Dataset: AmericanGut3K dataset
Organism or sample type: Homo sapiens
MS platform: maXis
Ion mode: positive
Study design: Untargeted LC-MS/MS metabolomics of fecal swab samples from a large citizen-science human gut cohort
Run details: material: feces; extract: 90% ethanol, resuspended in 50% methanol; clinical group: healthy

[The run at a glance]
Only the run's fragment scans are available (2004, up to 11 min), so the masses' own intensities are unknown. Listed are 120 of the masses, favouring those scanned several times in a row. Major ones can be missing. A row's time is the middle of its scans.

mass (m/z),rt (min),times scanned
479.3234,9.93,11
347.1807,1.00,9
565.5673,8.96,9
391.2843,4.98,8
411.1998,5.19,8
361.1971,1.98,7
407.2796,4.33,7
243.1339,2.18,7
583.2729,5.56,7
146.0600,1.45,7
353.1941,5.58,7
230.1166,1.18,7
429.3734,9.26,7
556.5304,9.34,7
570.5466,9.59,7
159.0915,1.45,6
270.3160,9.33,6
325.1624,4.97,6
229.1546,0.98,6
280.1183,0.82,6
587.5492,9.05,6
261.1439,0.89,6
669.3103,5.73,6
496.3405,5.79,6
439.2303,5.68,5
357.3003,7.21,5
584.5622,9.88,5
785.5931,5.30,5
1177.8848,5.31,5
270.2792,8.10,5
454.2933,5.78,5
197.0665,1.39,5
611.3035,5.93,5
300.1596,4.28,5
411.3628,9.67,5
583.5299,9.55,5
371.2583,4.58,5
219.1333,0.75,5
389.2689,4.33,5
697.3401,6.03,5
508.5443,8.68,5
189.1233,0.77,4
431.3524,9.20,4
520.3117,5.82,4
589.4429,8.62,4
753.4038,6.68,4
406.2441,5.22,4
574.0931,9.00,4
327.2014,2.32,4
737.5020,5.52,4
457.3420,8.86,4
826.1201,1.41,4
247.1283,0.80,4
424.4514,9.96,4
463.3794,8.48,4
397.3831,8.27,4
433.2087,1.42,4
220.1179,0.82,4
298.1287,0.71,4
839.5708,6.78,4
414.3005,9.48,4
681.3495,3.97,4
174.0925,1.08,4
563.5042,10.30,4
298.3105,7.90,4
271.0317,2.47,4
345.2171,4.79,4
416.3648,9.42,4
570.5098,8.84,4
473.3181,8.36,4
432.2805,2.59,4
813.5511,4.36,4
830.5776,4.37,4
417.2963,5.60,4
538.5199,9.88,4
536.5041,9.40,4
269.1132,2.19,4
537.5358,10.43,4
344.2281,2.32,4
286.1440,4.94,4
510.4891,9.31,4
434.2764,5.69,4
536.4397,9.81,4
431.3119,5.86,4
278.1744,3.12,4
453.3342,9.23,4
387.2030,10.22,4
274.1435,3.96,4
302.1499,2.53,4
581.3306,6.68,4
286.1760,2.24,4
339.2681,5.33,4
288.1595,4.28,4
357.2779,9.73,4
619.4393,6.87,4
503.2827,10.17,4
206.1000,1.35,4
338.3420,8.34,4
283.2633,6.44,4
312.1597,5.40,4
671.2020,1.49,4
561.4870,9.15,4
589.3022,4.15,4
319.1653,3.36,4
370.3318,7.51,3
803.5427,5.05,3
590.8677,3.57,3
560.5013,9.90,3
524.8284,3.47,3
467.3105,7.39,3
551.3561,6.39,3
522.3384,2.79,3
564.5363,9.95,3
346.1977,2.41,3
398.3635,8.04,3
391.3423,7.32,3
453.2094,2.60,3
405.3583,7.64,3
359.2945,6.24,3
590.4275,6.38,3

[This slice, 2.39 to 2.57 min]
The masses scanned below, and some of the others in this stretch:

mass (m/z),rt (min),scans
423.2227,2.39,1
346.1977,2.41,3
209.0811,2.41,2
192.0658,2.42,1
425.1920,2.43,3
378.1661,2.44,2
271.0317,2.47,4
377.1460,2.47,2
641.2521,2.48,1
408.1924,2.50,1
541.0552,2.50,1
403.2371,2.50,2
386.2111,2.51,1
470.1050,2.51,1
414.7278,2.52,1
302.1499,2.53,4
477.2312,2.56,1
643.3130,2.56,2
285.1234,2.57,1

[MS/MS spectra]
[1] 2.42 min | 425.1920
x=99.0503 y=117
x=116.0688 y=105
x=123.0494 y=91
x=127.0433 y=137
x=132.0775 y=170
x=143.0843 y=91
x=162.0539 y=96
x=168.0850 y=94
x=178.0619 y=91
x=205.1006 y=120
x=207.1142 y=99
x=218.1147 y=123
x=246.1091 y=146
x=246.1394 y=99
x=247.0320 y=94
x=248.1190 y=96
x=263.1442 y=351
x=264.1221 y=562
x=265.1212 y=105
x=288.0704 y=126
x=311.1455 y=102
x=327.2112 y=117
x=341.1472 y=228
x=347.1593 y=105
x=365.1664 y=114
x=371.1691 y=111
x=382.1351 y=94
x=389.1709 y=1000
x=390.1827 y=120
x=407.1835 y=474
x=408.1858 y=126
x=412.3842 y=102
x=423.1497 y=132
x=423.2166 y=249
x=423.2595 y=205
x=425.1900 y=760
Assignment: Likely formula C20H28N2O8 ([M+H]+, ion C20H29N2O8+). This scan alone may not settle the call. (p = 0.91).
Annotated peaks:
  143.0843 = C11H11+
  162.0539 = C9H8NO2+
  205.1006 = C16H13+
  264.1221 = C14H18NO4+
  265.1212 = C18H17O2+
  288.0704 = C11H14NO8+
  341.1472 = C19H21N2O4+
  347.1593 = C18H23N2O5+ loss of C2H6O3
  371.1691 = C18H27O8+ loss of C2H2N2
  389.1709 = C20H25N2O6+ loss of 2 H2O
  425.1900 = precursor
Chance of each structure for C20H28N2O8 [M+H]+:
  0.10 O=C(CNC(Cc1ccccc1)C(=O)N1CCCC1C(=O)O)C(O)C(O)C(O)CO (in silico)
  0.04 O=C(O)C1CCCN1C(=O)C(Cc1ccccc1)NCC1(O)OC(CO)C(O)C1O (in silico)
  0.86 none of these

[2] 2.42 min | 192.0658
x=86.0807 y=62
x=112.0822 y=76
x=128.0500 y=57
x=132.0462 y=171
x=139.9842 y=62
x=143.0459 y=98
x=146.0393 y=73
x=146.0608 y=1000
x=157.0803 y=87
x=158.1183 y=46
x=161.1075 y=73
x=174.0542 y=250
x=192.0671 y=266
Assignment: The ion is C10H10NO3+. This scan alone may not settle the call.

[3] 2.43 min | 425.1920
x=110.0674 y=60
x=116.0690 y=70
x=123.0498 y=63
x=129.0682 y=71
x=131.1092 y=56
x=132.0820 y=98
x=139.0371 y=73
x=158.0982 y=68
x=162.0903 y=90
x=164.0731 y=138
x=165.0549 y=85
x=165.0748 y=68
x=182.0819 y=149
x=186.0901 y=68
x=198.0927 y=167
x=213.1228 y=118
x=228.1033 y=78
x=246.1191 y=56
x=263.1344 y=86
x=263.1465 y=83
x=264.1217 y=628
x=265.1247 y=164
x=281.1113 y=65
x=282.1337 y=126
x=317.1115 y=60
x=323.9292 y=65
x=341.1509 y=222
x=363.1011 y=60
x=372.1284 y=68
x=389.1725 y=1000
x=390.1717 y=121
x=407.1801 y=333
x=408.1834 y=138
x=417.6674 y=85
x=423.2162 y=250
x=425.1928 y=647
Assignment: The ion is C20H29N2O8+. This scan alone may not settle the call.

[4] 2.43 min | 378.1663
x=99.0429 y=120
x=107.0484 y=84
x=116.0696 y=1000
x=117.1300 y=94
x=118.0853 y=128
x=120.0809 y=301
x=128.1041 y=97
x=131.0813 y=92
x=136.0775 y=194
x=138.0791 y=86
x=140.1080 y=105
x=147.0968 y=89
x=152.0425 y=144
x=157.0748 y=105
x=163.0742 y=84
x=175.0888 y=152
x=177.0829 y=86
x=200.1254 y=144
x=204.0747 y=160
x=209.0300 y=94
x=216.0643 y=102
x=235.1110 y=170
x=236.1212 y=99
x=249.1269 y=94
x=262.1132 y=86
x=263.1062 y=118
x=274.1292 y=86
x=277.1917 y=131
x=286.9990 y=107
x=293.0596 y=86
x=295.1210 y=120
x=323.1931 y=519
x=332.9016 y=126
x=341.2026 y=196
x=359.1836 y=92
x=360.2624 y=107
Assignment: Tentative composition C18H24N3O6+.

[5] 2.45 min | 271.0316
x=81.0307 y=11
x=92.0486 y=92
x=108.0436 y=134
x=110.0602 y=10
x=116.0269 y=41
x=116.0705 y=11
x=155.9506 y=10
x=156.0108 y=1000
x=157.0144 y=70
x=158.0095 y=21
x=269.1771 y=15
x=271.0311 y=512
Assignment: Neutral formula C9H10N4O2S2 ([M+H]+); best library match sulfamethizole, SMILES s1c(C)nnc1NS(=O)(=O)c1ccc(N)cc1.
Annotated peaks:
  92.0486 = C6H6N+ (*c1ccc(N)cc1)
  108.0436 = C6H6NO+
  116.0269 = C3H6N3S+
  156.0108 = C6H6NO2S+ (*S(=O)(=O)c1ccc(N)cc1)
  158.0095 = C6H8NS2+
  271.0311 = precursor

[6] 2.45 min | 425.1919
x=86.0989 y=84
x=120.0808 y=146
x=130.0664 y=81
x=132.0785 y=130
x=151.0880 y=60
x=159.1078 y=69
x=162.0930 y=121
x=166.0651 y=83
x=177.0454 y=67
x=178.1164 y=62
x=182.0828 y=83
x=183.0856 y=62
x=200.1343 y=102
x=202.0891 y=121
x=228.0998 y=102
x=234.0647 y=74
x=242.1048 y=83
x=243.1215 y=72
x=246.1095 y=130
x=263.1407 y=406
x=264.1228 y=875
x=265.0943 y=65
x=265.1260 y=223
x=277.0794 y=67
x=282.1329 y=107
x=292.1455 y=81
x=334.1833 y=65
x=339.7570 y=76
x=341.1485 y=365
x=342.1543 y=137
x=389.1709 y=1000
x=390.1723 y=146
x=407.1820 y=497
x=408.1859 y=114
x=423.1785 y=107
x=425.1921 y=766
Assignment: Likely formula C20H28N2O8 ([M+H]+, ion C20H29N2O8+). (p = 0.92). Class: Carboxylic acids and derivatives.
Annotated peaks:
  120.0808 = C8H10N+
  166.0651 = C12H8N+
  183.0856 = C6H15O6+
  243.1215 = C12H19O5+
  264.1228 = C14H18NO4+
  282.1329 = C14H20NO5+
  341.1485 = C19H21N2O4+
  389.1709 = C20H25N2O6+ loss of 2 H2O
  425.1921 = precursor
Chance of each structure for C20H28N2O8 [M+H]+:
  0.11 O=C(CNC(Cc1ccccc1)C(=O)N1CCCC1C(=O)O)C(O)C(O)C(O)CO (in silico)
  0.04 O=C(O)C1CCCN1C(=O)C(Cc1ccccc1)NCC1(O)OC(CO)C(O)C1O (in silico)
  0.85 none of these

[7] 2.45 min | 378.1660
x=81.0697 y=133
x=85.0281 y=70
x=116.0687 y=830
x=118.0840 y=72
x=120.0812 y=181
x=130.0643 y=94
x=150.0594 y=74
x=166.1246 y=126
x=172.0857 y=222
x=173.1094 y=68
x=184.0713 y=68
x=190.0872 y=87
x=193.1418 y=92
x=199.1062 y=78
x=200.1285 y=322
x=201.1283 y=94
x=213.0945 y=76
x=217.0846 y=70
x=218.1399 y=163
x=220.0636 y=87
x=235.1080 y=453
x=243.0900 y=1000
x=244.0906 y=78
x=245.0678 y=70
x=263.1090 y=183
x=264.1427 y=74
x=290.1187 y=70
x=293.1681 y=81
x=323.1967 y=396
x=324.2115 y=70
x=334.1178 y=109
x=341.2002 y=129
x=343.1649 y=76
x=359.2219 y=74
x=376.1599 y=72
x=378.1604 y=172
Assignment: Tentative composition C18H24N3O6+.

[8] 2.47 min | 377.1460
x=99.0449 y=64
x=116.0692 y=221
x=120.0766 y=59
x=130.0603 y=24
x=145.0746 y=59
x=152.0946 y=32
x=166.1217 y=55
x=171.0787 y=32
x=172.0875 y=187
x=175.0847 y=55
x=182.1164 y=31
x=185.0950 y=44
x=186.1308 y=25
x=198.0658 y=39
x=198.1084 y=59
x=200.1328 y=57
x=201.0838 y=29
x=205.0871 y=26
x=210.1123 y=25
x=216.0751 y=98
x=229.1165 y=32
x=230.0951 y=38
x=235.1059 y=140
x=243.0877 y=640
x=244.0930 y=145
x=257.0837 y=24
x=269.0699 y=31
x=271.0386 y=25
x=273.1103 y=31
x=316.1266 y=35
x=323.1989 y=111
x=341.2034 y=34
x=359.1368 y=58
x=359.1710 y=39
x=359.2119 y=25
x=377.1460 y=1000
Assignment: Tentatively Riboflavin, Cc1cc2nc3c(=O)[nH]c(=O)nc-3n(CC(O)C(O)C(O)CO)c2cc1C (C17H20N4O6, [M+H]+). (p = 0.56). Class: Pteridines and derivatives.
Annotated peaks:
  120.0766 = C3H10N3O2+
  145.0746 = C9H9N2+
  166.1217 = C10H16NO+
  172.0875 = C12H12O+•
  182.1164 = C10H16NO2+
  185.0950 = C13H13O+
  198.0658 = C11H8N3O+
  216.0751 = C11H10N3O2+
  229.1165 = C10H17N2O4+
  243.0877 = C12H11N4O2+
  377.1460 = precursor
Chance of each structure for C17H20N4O6 [M+H]+:
  0.56 Riboflavin, Cc1cc2nc3c(=O)[nH]c(=O)nc-3n(CC(O)C(O)C(O)CO)c2cc1C
  0.06 Cc1ccc2c(nc3c(=O)[nH]c(=O)nc-3n2CC(O)C(O)C(O)CO)c1C
  0.38 none of these

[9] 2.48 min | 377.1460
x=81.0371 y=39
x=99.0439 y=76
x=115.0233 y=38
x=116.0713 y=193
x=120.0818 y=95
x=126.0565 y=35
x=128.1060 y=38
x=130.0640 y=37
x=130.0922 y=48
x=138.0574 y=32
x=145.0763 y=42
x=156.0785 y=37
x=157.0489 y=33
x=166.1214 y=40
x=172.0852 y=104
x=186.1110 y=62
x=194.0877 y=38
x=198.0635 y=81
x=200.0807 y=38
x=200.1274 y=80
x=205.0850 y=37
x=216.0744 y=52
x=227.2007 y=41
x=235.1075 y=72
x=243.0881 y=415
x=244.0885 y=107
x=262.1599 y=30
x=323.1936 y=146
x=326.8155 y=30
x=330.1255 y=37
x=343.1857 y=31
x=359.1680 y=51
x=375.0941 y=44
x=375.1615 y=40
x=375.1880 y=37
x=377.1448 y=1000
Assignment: Tentatively Riboflavin, Cc1cc2nc3c(=O)[nH]c(=O)nc-3n(CC(O)C(O)C(O)CO)c2cc1C (C17H20N4O6, [M+H]+).

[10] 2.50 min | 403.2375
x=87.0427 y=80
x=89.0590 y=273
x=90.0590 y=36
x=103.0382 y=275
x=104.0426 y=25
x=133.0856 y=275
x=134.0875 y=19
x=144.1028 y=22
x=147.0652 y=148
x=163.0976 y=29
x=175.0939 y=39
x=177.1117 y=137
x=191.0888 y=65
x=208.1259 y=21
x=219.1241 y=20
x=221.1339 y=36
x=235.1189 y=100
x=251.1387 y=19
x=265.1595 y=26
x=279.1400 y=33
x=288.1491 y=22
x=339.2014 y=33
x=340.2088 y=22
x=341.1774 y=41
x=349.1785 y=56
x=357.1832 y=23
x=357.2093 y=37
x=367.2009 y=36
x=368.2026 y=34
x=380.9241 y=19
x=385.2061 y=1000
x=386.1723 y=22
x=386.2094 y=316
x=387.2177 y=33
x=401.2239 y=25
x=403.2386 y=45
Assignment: Reads as magnesium adduct ion (MgC14H36N4O6Na+). (p = 0.73)

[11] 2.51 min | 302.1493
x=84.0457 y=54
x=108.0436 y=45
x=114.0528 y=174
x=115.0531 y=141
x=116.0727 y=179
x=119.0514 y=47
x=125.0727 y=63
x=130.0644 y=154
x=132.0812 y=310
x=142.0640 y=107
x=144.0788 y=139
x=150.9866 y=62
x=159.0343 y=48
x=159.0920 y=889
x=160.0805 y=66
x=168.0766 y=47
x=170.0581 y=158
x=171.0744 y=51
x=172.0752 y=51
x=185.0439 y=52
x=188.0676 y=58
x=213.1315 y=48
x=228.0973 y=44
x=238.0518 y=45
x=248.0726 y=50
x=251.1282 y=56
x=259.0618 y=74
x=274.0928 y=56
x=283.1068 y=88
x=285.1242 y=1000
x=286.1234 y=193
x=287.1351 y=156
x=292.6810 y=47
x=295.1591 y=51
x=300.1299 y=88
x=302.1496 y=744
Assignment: The ion is C16H20N3O3+. This scan alone may not settle the call.

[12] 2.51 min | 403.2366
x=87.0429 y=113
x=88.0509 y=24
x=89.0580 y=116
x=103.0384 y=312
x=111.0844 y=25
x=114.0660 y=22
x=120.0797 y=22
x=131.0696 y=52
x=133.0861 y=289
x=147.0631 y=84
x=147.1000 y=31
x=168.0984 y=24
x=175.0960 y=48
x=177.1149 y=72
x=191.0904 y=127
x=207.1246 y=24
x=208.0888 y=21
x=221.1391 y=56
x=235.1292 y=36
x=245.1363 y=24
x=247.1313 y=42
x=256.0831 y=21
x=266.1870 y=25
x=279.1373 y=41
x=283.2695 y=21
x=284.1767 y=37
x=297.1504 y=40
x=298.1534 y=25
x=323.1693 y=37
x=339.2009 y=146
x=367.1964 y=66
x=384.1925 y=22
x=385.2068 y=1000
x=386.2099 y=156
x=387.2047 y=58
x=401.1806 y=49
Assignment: Reads as magnesium adduct ion (MgC14H36N4O6Na+). (p = 0.73)

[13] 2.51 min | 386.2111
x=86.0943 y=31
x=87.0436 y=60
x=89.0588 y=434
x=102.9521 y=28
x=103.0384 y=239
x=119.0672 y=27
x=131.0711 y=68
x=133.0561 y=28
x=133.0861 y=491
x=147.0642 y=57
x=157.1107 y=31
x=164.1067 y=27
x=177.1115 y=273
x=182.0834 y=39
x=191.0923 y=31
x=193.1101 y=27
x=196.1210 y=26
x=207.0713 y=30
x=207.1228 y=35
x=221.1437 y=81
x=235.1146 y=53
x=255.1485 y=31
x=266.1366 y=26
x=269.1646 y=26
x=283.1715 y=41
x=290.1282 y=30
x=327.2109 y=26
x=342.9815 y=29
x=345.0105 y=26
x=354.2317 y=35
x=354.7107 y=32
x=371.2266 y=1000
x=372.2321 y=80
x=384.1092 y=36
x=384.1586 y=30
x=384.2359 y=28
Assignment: Reads as magnesium adduct ion (MgC13H34N2O9+). (p = 0.74)

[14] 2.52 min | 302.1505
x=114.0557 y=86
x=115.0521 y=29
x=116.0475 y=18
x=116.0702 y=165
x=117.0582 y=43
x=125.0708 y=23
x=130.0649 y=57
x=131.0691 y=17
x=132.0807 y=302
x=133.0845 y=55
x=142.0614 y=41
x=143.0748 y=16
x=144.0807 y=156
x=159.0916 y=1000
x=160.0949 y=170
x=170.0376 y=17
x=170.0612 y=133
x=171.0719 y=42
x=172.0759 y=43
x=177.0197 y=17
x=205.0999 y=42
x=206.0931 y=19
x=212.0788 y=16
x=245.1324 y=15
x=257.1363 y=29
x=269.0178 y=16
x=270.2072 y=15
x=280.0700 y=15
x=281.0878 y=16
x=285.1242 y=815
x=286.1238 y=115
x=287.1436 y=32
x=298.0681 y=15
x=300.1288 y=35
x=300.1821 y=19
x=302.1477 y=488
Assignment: Tentatively trp-pro, NC(Cc1c[nH]c2ccccc12)C(=O)N1CCCC1C(=O)O or a related isomer (C16H19N3O3, [M+H]+). (p = 0.69). Class: Carboxylic acids and derivatives. This scan alone may not settle the call.
Annotated peaks:
  116.0702 = C5H10NO2+
  130.0649 = C9H8N+
  132.0807 = C9H10N+
  142.0614 = C5H8N3O2+
  144.0807 = C10H10N+
  159.0916 = C10H11N2+
  172.0759 = C11H10NO+
  302.1477 = precursor
Chance of each structure for C16H19N3O3 [M+H]+:
  0.39 trp-pro, NC(Cc1c[nH]c2ccccc12)C(=O)N1CCCC1C(=O)O
  0.04 NC(Cc1cc2ccccc2[nH]1)C(=O)N1CCCC1C(=O)O
  0.57 none of these

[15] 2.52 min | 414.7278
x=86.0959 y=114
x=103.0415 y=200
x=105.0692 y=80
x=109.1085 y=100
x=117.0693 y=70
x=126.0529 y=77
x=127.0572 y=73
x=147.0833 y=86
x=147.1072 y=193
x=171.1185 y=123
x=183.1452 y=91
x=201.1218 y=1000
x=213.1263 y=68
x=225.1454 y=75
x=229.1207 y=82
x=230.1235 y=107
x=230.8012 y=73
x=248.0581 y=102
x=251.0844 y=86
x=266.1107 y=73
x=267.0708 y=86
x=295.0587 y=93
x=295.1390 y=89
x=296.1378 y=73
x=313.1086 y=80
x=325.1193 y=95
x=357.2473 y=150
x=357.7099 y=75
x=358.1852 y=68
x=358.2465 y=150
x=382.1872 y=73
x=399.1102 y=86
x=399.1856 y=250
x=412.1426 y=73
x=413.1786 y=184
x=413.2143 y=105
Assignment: Low-mass fragments fit 117.0693 C9H9+, 105.0692 C8H9+, 86.0959 C5H12N+.

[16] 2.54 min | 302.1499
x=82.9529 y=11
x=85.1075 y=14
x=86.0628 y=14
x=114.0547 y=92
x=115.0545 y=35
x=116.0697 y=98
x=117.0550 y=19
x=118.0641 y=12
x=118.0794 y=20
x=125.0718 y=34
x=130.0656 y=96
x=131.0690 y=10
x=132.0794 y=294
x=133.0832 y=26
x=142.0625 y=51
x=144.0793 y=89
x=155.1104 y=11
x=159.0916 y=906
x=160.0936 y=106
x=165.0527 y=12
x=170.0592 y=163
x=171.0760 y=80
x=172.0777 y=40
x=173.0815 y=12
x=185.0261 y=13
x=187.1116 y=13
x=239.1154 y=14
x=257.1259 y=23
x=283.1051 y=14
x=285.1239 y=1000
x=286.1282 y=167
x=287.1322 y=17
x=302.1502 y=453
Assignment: The ion is C16H20N3O3+. This scan alone may not settle the call. (p = 0.97).
Annotated peaks:
  114.0547 = C5H8NO2+
  116.0697 = C5H10NO2+
  130.0656 = C9H8N+
  132.0794 = C9H10N+
  144.0793 = C10H10N+
  159.0916 = C10H11N2+
  170.0592 = C11H8NO+
  171.0760 = C7H11N2O3+
  302.1502 = precursor

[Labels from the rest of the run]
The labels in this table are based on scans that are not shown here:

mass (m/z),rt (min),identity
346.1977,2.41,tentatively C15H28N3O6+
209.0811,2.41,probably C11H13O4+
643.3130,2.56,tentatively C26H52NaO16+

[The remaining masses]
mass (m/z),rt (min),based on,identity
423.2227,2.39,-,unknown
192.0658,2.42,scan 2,probably C10H10NO3+
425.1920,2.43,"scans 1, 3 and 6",probably C20H28N2O8 [M+H]+
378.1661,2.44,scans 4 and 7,tentatively C18H24N3O6+
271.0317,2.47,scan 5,"putatively sulfamethizole, C9H10N4O2S2 [M+H]+, often an added standard"
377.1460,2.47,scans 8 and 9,"tentatively Riboflavin, C17H20N4O6 [M+H]+"
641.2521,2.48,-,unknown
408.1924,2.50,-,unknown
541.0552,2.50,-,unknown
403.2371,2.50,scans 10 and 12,probably a magnesium adduct ion
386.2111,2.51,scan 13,probably a magnesium adduct ion
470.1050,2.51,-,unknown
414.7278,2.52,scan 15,unknown
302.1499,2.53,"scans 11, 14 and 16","tentatively trp-pro or an isomer, C16H19N3O3 [M+H]+"
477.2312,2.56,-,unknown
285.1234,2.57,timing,probably [M+H-NH3]+ of the molecule that gives 302.1499 (tentatively trp-pro or an isomer)

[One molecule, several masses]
- At 2.53 min, 2 masses probably come from one molecule, tentatively trp-pro or an isomer (C16H19N3O3): 302.1499 [M+H]+ and 285.1234 [M+H-NH3]+.